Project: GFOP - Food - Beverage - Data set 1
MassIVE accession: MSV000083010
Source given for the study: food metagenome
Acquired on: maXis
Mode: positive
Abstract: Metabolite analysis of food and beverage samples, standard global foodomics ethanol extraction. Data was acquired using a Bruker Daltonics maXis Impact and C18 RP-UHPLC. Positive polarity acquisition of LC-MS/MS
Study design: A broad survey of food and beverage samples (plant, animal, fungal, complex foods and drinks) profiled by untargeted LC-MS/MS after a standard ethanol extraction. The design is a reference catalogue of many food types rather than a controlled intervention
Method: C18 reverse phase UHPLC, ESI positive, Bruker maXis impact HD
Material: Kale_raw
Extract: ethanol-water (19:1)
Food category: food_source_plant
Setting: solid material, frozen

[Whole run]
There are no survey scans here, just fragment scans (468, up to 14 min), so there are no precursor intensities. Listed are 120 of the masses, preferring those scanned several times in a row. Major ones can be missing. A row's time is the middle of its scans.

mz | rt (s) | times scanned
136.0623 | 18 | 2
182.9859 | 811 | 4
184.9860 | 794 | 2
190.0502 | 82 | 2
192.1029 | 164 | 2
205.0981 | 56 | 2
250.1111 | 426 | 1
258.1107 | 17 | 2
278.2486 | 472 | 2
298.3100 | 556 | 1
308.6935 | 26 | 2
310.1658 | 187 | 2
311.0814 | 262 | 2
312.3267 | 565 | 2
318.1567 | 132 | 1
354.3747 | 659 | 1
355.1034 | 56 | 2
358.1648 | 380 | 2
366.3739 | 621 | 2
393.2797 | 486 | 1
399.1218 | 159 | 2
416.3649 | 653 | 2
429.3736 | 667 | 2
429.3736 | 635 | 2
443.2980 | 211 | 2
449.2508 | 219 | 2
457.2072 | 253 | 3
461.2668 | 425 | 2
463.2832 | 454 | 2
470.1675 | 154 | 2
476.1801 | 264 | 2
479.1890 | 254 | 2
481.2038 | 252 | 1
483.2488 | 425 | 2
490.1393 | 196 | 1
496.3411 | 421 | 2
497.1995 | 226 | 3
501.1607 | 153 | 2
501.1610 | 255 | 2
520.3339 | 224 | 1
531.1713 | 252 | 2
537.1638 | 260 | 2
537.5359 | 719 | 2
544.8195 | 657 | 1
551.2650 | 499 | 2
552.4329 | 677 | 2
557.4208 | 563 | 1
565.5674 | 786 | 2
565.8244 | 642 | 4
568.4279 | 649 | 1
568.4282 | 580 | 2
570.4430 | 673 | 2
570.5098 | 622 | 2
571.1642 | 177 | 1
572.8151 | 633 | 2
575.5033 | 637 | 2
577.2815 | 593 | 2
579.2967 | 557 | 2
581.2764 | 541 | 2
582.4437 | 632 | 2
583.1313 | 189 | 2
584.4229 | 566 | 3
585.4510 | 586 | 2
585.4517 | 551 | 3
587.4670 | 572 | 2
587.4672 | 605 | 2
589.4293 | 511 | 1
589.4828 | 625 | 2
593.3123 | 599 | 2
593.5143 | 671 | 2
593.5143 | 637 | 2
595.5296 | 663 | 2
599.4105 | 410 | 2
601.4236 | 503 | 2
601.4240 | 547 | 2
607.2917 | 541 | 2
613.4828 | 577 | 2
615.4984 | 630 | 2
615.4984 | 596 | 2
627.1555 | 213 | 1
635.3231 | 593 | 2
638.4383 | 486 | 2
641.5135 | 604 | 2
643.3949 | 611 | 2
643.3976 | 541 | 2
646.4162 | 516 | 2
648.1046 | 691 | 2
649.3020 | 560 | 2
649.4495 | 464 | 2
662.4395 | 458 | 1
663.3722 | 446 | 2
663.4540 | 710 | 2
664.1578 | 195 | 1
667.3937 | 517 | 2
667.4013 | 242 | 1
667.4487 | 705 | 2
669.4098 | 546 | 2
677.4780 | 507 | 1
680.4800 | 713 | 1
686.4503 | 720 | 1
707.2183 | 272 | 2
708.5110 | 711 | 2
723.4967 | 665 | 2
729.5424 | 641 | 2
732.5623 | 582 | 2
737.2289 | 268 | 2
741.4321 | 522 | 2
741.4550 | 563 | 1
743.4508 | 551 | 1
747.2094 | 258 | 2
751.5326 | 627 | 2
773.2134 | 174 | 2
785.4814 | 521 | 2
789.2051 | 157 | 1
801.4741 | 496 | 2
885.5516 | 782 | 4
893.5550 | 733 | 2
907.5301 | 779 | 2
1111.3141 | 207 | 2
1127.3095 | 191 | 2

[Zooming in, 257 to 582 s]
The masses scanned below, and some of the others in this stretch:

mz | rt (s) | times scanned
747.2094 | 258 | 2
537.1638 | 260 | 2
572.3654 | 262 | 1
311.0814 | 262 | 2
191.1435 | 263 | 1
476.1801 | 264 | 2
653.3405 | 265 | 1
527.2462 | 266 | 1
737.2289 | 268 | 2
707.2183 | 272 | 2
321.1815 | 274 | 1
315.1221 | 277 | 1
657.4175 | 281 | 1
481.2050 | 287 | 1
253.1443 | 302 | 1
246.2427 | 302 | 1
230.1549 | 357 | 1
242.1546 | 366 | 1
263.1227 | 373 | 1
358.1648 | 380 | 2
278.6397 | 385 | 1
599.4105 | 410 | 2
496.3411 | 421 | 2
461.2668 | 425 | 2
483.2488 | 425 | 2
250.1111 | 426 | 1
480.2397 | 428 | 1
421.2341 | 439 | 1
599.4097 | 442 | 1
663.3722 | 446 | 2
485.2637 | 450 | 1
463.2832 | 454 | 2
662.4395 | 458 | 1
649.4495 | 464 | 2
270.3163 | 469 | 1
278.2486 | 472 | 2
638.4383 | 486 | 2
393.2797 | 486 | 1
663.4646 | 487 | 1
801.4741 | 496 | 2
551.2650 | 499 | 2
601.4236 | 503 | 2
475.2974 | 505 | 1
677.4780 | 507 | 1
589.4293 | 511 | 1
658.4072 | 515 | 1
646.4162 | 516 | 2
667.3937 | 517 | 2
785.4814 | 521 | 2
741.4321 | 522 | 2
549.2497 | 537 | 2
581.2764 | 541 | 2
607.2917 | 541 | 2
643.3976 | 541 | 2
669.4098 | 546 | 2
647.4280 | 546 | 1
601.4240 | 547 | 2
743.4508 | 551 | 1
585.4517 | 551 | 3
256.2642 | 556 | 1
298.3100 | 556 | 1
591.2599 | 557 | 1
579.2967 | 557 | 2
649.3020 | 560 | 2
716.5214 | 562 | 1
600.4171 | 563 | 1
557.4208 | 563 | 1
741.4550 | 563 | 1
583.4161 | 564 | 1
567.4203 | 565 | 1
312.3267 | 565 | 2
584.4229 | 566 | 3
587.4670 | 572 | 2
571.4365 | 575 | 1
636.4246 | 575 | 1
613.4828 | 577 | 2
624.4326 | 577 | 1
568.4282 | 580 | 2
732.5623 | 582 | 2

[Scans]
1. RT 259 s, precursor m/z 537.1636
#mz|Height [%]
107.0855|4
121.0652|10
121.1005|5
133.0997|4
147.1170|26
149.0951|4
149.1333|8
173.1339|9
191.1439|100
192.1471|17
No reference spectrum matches. No confident formula. Low-mass fragments fit 173.1339 C13H17+, 149.1333 C11H17+, 147.1170 C11H15+, 121.0652 C8H9O+.

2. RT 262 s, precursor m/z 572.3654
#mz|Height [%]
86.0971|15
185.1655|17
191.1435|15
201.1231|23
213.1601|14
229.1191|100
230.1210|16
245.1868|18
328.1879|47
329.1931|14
Ion formula probably C27H50N5O8+. (p = 0.89).
Candidates for C27H49N5O8 [M+H]+, with the chance of each: 0.09 CCC(C)C(N)C(=O)NC(C(=O)NC(CC(=O)O)C(=O)NC(C(=O)NC(C(=O)O)C(C)CC)C(C)CC)C(C)C | 0.04 CC(C)CC(N)C(=O)NC(C(=O)NC(CC(=O)O)C(=O)NC(CC(C)C)C(=O)NC(CC(C)C)C(=O)O)C(C)C | 0.87 not listed
Fragment ions: m/z 328.1879 C15H26N3O5+ | m/z 245.1868 C12H25N2O3+ | m/z 229.1191 C10H17N2O4+ | m/z 213.1601 C11H21N2O2+ | m/z 201.1231 C9H17N2O3+ | m/z 191.1435 C13H19O+ | m/z 185.1655 C10H21N2O+ | m/z 86.0971 C5H12N+

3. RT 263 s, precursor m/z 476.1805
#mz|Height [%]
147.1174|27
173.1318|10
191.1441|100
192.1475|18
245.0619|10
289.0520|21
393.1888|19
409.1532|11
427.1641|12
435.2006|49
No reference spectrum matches. No confident formula. Low-mass fragments fit 147.1174 C11H15+.

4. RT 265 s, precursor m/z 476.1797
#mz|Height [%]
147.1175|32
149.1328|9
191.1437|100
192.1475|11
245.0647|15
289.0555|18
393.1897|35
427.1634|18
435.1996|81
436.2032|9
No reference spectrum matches. No confident formula. Low-mass fragments fit 149.1328 C11H17+, 147.1175 C11H15+.

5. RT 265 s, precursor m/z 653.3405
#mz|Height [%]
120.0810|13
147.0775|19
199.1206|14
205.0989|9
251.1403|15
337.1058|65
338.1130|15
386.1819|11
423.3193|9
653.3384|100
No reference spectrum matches. No confident formula. Low-mass fragments fit 120.0810 C8H10N+. Commonly read as 120.0810 (phenylalanine immonium), though other structures fit.

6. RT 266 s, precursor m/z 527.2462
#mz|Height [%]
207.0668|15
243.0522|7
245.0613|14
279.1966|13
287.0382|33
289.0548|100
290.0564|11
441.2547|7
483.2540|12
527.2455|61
C24H40NaO11+; most likely C24H40O11 as [M+Na]+. No structure assigned. (p = 0.85).
Fragment ions: m/z 527.2455 precursor | m/z 287.0382 C9H12NaO9+ | m/z 279.1966 C17H27O3+ | m/z 245.0613 C17H9O2+ | m/z 207.0668 C11H11O4+

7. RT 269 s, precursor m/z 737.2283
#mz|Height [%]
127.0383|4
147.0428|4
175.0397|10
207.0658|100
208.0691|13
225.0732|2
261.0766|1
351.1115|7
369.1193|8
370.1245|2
C34H41O18+; most likely C34H42O19 as [M+H-H2O]+. No structure assigned. (p = 0.95). Class: Cinnamic acids and derivatives.
Candidates for C34H42O19 [M+H-H2O]+, with the chance of each: 0.06 1,2-Disinapoylgentiobiose, COc1cc(C=CC(=O)OC2OC(COC3OC(CO)C(O)C(O)C3O)C(O)C(O)C2OC(=O)C=Cc2cc(OC)c(O)c(OC)c2)cc(OC)c1O | 0.06 3',6-Disinapoylsucrose, COc1cc(C=CC(=O)OCC2OC(OC3(CO)OC(CO)C(O)C3OC(=O)C=Cc3cc(OC)c(O)c(OC)c3)C(O)C(O)C2O)cc(OC)c1O | 0.03 COc1cc(C=CC(=O)OCC2OC(CO)(OC3OC(CO)C(O)C(OC(=O)C=Cc4cc(OC)c(O)c(OC)c4)C3O)C(O)C2O)cc(OC)c1O | 0.85 not listed
Fragment ions: m/z 369.1193 C17H21O9+ | m/z 207.0658 C11H11O4+ | m/z 175.0397 C10H7O3+

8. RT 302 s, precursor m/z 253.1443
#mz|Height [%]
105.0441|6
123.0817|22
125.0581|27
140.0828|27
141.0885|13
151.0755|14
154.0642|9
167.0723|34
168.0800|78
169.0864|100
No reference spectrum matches. No confident formula. Low-mass fragments fit 123.0817 C8H11O+.

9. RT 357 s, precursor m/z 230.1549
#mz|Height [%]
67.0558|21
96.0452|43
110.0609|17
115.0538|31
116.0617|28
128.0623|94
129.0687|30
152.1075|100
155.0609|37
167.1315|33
Likely the lipid FA 11:6 amide of isobutylamine (C15H19NO, [M+H]+). (p = 0.77).
Fragment ions: m/z 152.1075 C9H14NO+ | m/z 128.0623 C10H8+• | m/z 116.0617 C9H8+• | m/z 115.0538 C9H7+ | m/z 110.0609 C6H8NO+ | m/z 96.0452 C5H6NO+

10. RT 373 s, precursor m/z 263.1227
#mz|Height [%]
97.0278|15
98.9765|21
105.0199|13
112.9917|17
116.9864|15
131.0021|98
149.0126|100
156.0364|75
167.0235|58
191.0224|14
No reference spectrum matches. No confident formula.

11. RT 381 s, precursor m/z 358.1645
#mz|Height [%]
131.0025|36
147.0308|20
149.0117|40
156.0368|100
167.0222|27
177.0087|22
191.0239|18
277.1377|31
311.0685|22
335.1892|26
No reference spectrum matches. No confident formula.

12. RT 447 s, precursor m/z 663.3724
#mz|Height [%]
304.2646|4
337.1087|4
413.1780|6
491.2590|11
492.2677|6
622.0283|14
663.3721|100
Ion formula probably C34H56NaO11+. The call may need more than this one scan.

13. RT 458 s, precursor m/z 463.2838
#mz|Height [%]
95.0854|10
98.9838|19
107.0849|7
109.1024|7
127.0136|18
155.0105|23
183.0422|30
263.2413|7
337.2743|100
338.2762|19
Tentatively CCCCCC=CCC=CCCCCCCCC(=O)OCC(O)COP(=O)(O)OCC or a related isomer (C23H43O7P, [M+H]+). (p = 0.52).
Candidates for C23H43O7P [M+H]+, with the chance of each: 0.41 CCCCCC=CCC=CCCCCCCCC(=O)OCC(O)COP(=O)(O)OCC | 0.05 CCCCCC=CCC=CCCCCCCCC(=O)OC(CO)COP(=O)(O)OCC (in silico) | 0.54 not listed
Fragment ions: m/z 337.2743 C21H37O3+ | m/z 183.0422 C5H12O5P+ | m/z 155.0105 C3H8O5P+ | m/z 109.1024 C8H13+ | m/z 107.0849 C8H11+ | m/z 98.9838 H4O4P+ | m/z 95.0854 C7H11+

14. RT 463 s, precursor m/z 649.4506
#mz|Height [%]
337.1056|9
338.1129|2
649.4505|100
Ion formula probably C32H66NaO11+. Another ion of the same compound would help confirm this.

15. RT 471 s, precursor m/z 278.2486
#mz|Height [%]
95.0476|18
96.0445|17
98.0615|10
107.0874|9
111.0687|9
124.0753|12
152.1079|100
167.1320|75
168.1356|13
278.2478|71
Tentatively the lipid FA 14:3 amide of isobutylamine (C18H31NO, [M+H]+). This scan alone may not settle the call. (p = 0.56).
Fragment ions: m/z 278.2478 precursor | m/z 152.1079 C9H14NO+ | m/z 124.0753 C7H10NO+ | m/z 96.0445 C5H6NO+

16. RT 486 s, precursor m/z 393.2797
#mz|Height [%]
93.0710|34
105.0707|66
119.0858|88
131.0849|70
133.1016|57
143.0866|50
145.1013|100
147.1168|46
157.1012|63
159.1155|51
C27H37O2+; most likely C27H36O2 as [M+H]+. No structure assigned. (p = 0.73). Class: Prenol lipids.
Candidates for C27H36O2 [M+H]+, with the chance of each: 0.37 3-hydroxy-10'-apo-alpha-carotenal, CC(C=CC=O)=CC=CC=C(C)C=CC=C(C)C=CC1C(C)=CC(O)CC1(C)C | 0.63 not listed
Fragment ions: m/z 157.1012 C12H13+ | m/z 147.1168 C11H15+ | m/z 145.1013 C11H13+ | m/z 143.0866 C11H11+ | m/z 133.1016 C10H13+ | m/z 131.0849 C10H11+ | m/z 119.0858 C9H11+ | m/z 105.0707 C8H9+ | m/z 93.0710 C7H9+

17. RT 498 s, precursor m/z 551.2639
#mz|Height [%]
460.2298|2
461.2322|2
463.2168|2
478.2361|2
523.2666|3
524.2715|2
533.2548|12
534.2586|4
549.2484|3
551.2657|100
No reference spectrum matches. No confident formula. Mass differences fit H2O to 533.2548.

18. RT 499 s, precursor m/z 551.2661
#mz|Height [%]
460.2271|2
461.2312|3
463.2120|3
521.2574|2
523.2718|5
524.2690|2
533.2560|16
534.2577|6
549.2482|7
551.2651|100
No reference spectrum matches. No confident formula. Mass differences fit H2O to 533.2560, CO to 523.2718, CH2O to 521.2574.

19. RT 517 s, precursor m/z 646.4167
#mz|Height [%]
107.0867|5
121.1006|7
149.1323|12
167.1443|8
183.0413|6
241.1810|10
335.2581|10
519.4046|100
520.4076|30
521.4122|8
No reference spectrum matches. No confident formula. Low-mass fragments fit 167.1443 C11H19O+, 149.1323 C11H17+, 107.0867 C8H11+.

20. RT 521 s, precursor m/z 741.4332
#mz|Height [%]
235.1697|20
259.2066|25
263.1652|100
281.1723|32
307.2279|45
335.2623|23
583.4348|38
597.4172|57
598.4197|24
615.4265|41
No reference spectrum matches. No confident formula.

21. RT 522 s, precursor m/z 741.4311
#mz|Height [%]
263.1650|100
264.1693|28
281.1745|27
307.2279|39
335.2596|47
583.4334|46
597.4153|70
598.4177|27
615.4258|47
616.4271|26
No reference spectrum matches. No confident formula.

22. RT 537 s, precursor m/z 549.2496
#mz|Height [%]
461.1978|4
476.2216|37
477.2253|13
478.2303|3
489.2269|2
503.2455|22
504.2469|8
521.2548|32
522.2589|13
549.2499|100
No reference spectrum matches. No confident formula. Mass differences fit CO to 521.2548, CH2O2 to 503.2455.

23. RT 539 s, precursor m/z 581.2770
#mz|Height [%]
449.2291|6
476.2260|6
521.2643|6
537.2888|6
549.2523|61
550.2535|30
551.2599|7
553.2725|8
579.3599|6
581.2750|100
C34H37N4O5+; most likely C34H36N4O5 as [M+H]+. No structure assigned. This scan alone may not settle the call. (p = 0.76).
Fragment ions: m/z 581.2750 precursor | m/z 549.2523 C33H33N4O4+ | m/z 537.2888 C33H37N4O3+ | m/z 476.2260 C32H30NO3+

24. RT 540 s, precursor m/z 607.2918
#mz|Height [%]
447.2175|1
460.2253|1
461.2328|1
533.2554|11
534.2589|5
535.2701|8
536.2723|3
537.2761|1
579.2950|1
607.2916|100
Ion formula probably C36H39N4O5+. Another ion of the same compound would help confirm this. (p = 0.71).
Fragment ions: m/z 607.2916 precursor | m/z 579.2950 C35H39N4O4+ | m/z 535.2701 C33H35N4O3+ | m/z 533.2554 C33H33N4O3+ | m/z 460.2253 C27H30N3O4+

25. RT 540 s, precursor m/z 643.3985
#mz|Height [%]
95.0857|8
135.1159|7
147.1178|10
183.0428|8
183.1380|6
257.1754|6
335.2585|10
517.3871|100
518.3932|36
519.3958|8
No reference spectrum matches. No confident formula. Low-mass fragments fit 147.1178 C11H15+, 95.0857 C7H11+.

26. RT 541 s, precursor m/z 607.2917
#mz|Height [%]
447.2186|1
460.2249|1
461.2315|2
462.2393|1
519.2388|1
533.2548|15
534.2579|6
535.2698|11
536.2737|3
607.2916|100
Ion formula probably C36H39N4O5+. Another ion of the same compound would help confirm this. (p = 0.67).
Fragment ions: m/z 607.2916 precursor | m/z 535.2698 C33H35N4O3+ | m/z 533.2548 C33H33N4O3+ | m/z 519.2388 C32H31N4O3+ | m/z 462.2393 C27H32N3O4+ | m/z 460.2249 C27H30N3O4+

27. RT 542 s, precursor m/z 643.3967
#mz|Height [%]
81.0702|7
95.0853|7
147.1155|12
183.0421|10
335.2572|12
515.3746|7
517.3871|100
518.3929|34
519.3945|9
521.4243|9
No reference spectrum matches. No confident formula. Low-mass fragments fit 95.0853 C7H11+, 81.0702 C6H9+.

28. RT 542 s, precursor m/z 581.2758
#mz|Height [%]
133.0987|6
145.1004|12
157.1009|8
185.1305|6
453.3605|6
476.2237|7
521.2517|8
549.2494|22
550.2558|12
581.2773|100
Ion formula probably C34H37N4O5+. This scan alone may not settle the call.

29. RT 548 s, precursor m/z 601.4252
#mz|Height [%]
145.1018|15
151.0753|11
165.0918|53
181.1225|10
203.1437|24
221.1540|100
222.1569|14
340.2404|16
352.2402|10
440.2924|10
Ion formula probably C40H57O4+. (p = 0.79).
Fragment ions: m/z 440.2924 C28H40O4+• | m/z 340.2404 C23H32O2+• | m/z 221.1540 C14H21O2+ | m/z 203.1437 C14H19O+ | m/z 181.1225 C11H17O2+ | m/z 165.0918 C10H13O2+ | m/z 151.0753 C9H11O2+ | m/z 145.1018 C11H13+

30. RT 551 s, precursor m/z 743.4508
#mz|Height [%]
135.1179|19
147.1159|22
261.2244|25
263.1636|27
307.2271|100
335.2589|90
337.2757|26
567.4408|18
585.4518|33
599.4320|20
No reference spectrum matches. No confident formula. Low-mass fragments fit 135.1179 C10H15+.

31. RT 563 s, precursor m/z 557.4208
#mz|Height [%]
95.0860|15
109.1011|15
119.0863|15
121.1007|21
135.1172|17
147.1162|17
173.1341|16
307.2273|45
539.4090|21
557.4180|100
Ion formula probably C35H57O5+.
Fragment ions: m/z 557.4180 precursor | m/z 539.4090 C35H55O4+ | m/z 307.2273 C19H31O3+ | m/z 135.1172 C10H15+ | m/z 121.1007 C9H13+ | m/z 119.0863 C9H11+ | m/z 109.1011 C8H13+ | m/z 95.0860 C7H11+

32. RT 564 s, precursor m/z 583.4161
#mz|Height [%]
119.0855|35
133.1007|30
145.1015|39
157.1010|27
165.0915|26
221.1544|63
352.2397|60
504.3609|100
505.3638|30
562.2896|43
C40H55O3+; most likely C40H54O3 as [M+H]+. No structure assigned. (p = 0.89). Class: Prenol lipids.
Candidates for C40H54O3 [M+H]+, with the chance of each: 0.14 Cyclodiadinoxanthin, CC(C#CC1=C(C)CC(O)CC1(C)C)=CC=CC(C)=CC=CC=C(C)C=CC=C(C)C=CC12OC(CC1(C)C)CC2(C)O | 0.10 7,8-Didehydrodeepoxysalmoxanthin/ Gobiusxanthin, CC(C#CC1=C(C)CC(O)CC1(C)C)=CC=CC(C)=CC=CC=C(C)C=CC=C(C)C=CC1(O)C(C)=CC(O)CC1(C)C | 0.06 fritschiellaxanthin, CC(C=CC=C(C)C=CC1=C(C)C(=O)C(O)CC1(C)C)=CC=CC=C(C)C=CC=C(C)C=CC1C(C)=CC(O)CC1(C)C | 0.70 not listed
Fragment ions: m/z 504.3609 C34H48O3+• | m/z 352.2397 C24H32O2+• | m/z 221.1544 C14H21O2+ | m/z 165.0915 C10H13O2+ | m/z 157.1010 C12H13+ | m/z 145.1015 C11H13+ | m/z 133.1007 C10H13+ | m/z 119.0855 C9H11+

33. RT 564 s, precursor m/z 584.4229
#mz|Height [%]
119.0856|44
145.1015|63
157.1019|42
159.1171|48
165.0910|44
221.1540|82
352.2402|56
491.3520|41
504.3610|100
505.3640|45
Ion formula probably C40H55O3+. What was isolated is the M+1 isotope of that ion. (p = 0.61)

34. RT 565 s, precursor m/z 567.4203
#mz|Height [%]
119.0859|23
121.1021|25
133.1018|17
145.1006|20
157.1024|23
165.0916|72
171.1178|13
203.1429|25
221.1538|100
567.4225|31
C40H55O2+; most likely C40H54O2 as [M+H]+. No structure assigned. (p = 0.78).
Candidates for C40H54O2 [M+H]+, with the chance of each: 0.07 Diatoxanthin, CC(C#CC1=C(C)CC(O)CC1(C)C)=CC=CC(C)=CC=CC=C(C)C=CC=C(C)C=CC1=C(C)CC(O)CC1(C)C | 0.03 CC(C#CC1=C(C)CCCC1(C)C)=CC=CC(C)=CC=CC=C(C)C=CC=C(C)C=CC12OC(CC1(C)C)CC2(C)O (in silico) | 0.90 not listed
Fragment ions: m/z 567.4225 precursor | m/z 221.1538 C14H21O2+ | m/z 203.1429 C14H19O+ | m/z 171.1178 C13H15+ | m/z 165.0916 C10H13O2+ | m/z 157.1024 C12H13+ | m/z 133.1018 C10H13+ | m/z 121.1021 C9H13+ | m/z 119.0859 C9H11+

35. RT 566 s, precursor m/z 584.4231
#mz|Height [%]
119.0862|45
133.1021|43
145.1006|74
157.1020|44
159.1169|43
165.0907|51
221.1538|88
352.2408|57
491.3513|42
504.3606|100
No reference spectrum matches. No confident formula. Low-mass fragments fit 159.1169 C12H15+, 157.1020 C12H13+, 133.1021 C10H13+, 119.0862 C9H11+.

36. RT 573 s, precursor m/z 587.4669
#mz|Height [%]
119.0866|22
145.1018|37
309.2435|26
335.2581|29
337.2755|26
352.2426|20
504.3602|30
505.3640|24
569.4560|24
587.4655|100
Ion formula probably C37H63O5+.
Fragment ions: m/z 587.4655 precursor | m/z 569.4560 C37H61O4+ | m/z 337.2755 C21H37O3+ | m/z 335.2581 C21H35O3+ | m/z 309.2435 C19H33O3+ | m/z 145.1018 C11H13+ | m/z 119.0866 C9H11+

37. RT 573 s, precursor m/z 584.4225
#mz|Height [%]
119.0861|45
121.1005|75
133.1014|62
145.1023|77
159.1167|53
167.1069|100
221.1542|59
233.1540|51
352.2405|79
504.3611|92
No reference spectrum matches. Tentative formulas, best first: C38H54N3O2+ 0.10. Low-mass fragments fit 159.1167 C12H15+, 145.1023 C11H13+, 133.1014 C10H13+, 119.0861 C9H11+.

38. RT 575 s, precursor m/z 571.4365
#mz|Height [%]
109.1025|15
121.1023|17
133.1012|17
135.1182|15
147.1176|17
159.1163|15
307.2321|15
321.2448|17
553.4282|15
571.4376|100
Ion formula probably C36H59O5+.
Fragment ions: m/z 571.4376 precursor | m/z 553.4282 C36H57O4+ | m/z 321.2448 C20H33O3+ | m/z 159.1163 C12H15+ | m/z 147.1176 C11H15+ | m/z 135.1182 C10H15+ | m/z 133.1012 C10H13+ | m/z 121.1023 C9H13+ | m/z 109.1025 C8H13+

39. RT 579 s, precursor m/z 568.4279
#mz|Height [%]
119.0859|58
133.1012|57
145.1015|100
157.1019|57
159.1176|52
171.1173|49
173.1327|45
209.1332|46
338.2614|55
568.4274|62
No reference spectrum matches. Tentative formulas, best first: C38H54N3O+ 0.11. Low-mass fragments fit 173.1327 C13H17+, 171.1173 C13H15+, 159.1176 C12H15+, 157.1019 C12H13+, 145.1015 C11H13+, 133.1012 C10H13+, 119.0859 C9H11+.

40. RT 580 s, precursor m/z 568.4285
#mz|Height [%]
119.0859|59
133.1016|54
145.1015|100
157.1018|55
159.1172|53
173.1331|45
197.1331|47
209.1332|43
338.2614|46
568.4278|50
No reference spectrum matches. Tentative formulas, best first: C36H59NO2P+ 0.13. Low-mass fragments fit 173.1331 C13H17+, 159.1172 C12H15+, 157.1018 C12H13+, 145.1015 C11H13+, 133.1016 C10H13+, 119.0859 C9H11+.

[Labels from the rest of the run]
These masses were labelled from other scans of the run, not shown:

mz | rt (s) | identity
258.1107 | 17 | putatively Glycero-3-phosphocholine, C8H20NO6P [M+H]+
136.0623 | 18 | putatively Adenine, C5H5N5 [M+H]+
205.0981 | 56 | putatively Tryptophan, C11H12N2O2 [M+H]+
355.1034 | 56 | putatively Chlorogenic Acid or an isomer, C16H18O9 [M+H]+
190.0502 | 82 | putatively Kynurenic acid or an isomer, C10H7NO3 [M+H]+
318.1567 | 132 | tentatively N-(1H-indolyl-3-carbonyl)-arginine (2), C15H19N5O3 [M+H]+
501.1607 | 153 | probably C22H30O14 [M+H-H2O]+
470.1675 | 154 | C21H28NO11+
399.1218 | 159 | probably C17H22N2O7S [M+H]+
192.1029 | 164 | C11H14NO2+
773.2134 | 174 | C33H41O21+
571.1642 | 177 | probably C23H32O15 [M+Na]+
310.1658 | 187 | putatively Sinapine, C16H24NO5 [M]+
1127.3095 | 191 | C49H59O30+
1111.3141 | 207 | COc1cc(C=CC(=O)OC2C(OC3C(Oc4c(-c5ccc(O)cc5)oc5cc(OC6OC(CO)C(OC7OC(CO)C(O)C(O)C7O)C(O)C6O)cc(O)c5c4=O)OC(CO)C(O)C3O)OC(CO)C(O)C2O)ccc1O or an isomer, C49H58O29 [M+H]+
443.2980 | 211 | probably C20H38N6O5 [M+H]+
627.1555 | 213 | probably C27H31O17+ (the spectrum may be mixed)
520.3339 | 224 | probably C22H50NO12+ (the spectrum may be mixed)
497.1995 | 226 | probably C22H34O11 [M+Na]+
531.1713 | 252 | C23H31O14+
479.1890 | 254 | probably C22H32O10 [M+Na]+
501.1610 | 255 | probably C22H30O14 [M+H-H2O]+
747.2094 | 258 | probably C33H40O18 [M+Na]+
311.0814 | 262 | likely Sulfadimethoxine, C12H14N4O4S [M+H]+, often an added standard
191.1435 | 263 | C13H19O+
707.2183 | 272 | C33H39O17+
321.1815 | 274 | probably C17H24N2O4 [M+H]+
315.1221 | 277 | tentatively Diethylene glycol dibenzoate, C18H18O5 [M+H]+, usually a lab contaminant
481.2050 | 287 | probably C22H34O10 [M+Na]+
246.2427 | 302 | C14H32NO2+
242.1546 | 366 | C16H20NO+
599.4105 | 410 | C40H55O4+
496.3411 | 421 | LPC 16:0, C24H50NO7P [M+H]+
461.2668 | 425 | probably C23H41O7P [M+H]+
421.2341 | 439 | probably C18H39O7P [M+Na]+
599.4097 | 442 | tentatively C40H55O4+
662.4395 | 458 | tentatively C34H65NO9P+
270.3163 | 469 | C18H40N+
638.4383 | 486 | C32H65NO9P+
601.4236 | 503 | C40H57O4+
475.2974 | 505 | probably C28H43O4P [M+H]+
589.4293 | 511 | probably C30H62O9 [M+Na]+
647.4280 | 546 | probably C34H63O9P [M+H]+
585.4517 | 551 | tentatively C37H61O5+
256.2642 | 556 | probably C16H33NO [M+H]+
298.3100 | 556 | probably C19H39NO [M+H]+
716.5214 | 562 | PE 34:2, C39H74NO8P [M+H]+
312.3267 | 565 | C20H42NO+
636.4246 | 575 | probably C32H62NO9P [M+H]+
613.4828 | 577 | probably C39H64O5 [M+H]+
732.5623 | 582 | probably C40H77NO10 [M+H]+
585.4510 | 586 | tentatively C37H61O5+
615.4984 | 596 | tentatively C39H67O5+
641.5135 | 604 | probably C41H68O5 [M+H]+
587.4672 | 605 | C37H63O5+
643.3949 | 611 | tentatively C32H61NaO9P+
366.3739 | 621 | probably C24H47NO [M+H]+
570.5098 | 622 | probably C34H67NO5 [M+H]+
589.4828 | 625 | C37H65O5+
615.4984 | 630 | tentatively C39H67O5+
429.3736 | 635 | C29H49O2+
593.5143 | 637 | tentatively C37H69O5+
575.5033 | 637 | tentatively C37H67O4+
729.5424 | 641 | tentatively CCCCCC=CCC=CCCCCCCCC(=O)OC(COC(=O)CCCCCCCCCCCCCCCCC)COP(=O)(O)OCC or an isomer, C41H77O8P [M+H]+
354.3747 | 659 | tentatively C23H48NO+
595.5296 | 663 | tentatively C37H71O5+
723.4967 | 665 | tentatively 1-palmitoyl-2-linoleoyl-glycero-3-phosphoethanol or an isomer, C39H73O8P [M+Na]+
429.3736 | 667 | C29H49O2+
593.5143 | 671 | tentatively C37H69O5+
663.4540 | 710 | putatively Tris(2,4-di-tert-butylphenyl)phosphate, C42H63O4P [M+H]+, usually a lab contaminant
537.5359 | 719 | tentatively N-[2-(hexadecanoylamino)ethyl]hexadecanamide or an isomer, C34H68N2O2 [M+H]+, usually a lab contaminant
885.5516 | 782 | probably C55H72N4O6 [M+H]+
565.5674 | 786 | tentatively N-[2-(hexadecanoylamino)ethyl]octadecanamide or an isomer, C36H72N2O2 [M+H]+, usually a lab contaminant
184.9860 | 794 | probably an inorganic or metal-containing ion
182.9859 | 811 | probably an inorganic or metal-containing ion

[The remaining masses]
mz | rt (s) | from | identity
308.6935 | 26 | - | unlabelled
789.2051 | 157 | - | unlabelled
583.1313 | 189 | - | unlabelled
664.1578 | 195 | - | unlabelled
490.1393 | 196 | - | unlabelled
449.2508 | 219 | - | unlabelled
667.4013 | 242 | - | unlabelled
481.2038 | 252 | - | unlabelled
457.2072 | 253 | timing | probably [M+H]+ of the molecule that gives 479.1890 (C22H32O10)
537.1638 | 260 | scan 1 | unlabelled
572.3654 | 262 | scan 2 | tentatively C27H50N5O8+
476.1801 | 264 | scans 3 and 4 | unlabelled
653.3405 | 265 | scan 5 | unlabelled
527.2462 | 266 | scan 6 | probably C24H40O11 [M+Na]+
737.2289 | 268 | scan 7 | probably C34H42O19 [M+H-H2O]+
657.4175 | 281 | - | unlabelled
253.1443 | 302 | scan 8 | unlabelled
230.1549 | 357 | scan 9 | likely FA 11:6 amide of isobutylamine, C15H19NO [M+H]+
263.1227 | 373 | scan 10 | unlabelled
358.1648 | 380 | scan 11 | unlabelled
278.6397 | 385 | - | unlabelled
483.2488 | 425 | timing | probably [M+Na]+ of the molecule that gives 461.2668 (C23H41O7P)
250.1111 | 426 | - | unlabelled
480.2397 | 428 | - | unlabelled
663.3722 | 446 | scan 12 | tentatively C34H56NaO11+
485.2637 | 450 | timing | probably [M+Na]+ of the molecule that gives 463.2832 (tentatively CCCCCC=CCC=CCCCCCCCC(=O)OCC(O)COP(=O)(O)OCC or an isomer)
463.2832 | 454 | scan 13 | tentatively CCCCCC=CCC=CCCCCCCCC(=O)OCC(O)COP(=O)(O)OCC or an isomer, C23H43O7P [M+H]+
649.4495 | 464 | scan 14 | tentatively C32H66NaO11+
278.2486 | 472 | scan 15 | tentatively FA 14:3 amide of isobutylamine, C18H31NO [M+H]+
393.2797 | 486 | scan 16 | probably C27H36O2 [M+H]+
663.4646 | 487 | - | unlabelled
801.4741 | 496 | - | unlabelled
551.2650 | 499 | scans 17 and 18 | unlabelled
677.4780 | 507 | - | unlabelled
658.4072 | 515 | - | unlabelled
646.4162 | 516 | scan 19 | unlabelled
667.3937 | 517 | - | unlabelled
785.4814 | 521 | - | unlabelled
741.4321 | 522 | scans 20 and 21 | unlabelled
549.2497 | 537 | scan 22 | unlabelled
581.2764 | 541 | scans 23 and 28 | probably C34H36N4O5 [M+H]+
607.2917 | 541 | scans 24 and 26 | tentatively C36H39N4O5+
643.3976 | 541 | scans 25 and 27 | unlabelled
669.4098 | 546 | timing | probably [M+Na]+ of the molecule that gives 647.4280 (C34H63O9P)
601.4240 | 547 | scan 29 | tentatively C40H57O4+
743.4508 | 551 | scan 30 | unlabelled
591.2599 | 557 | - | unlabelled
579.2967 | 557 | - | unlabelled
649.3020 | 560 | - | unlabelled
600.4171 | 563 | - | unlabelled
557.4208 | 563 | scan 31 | tentatively C35H57O5+
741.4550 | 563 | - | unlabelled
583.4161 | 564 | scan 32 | probably C40H54O3 [M+H]+
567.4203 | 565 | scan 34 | probably C40H54O2 [M+H]+
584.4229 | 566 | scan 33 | perhaps an isotope peak of C40H55O3+
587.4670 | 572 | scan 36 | tentatively C37H63O5+
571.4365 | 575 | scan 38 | tentatively C36H59O5+
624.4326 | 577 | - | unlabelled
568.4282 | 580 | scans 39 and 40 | unlabelled
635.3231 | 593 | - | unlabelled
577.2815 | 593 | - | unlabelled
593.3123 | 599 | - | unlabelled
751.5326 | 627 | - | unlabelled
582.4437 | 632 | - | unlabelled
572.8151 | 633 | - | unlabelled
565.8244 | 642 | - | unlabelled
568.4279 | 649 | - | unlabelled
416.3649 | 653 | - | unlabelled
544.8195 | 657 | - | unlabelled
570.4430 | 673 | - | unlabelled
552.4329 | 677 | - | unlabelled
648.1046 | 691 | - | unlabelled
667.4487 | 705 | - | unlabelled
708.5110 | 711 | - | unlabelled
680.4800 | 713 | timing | probably [M+NH4]+ of the molecule that gives 663.4540 (putatively Tris(2,4-di-tert-butylphenyl)phosphate), usually a lab contaminant
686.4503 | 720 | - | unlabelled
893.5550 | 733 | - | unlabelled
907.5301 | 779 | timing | probably [M+Na]+ of the molecule that gives 885.5516 (C55H72N4O6)

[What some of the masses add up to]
- At 254 s, 2 masses probably come from one molecule, C22H32O10: 479.1890 [M+Na]+ and 457.2072 [M+H]+.
- At 425 s, 2 masses probably come from one molecule, C23H41O7P: 461.2668 [M+H]+ and 483.2488 [M+Na]+.
- At 454 s, 2 masses probably come from one molecule, tentatively CCCCCC=CCC=CCCCCCCCC(=O)OCC(O)COP(=O)(O)OCC or an isomer (C23H43O7P): 463.2832 [M+H]+ and 485.2637 [M+Na]+.
- At 546 s, 2 masses probably come from one molecule, C34H63O9P: 647.4280 [M+H]+ and 669.4098 [M+Na]+.
- At 710 s, 2 masses probably come from one molecule, putatively Tris(2,4-di-tert-butylphenyl)phosphate (C42H63O4P), usually a lab contaminant: 663.4540 [M+H]+ and 680.4800 [M+NH4]+.
- At 782 s, 2 masses probably come from one molecule, C55H72N4O6: 885.5516 [M+H]+ and 907.5301 [M+Na]+.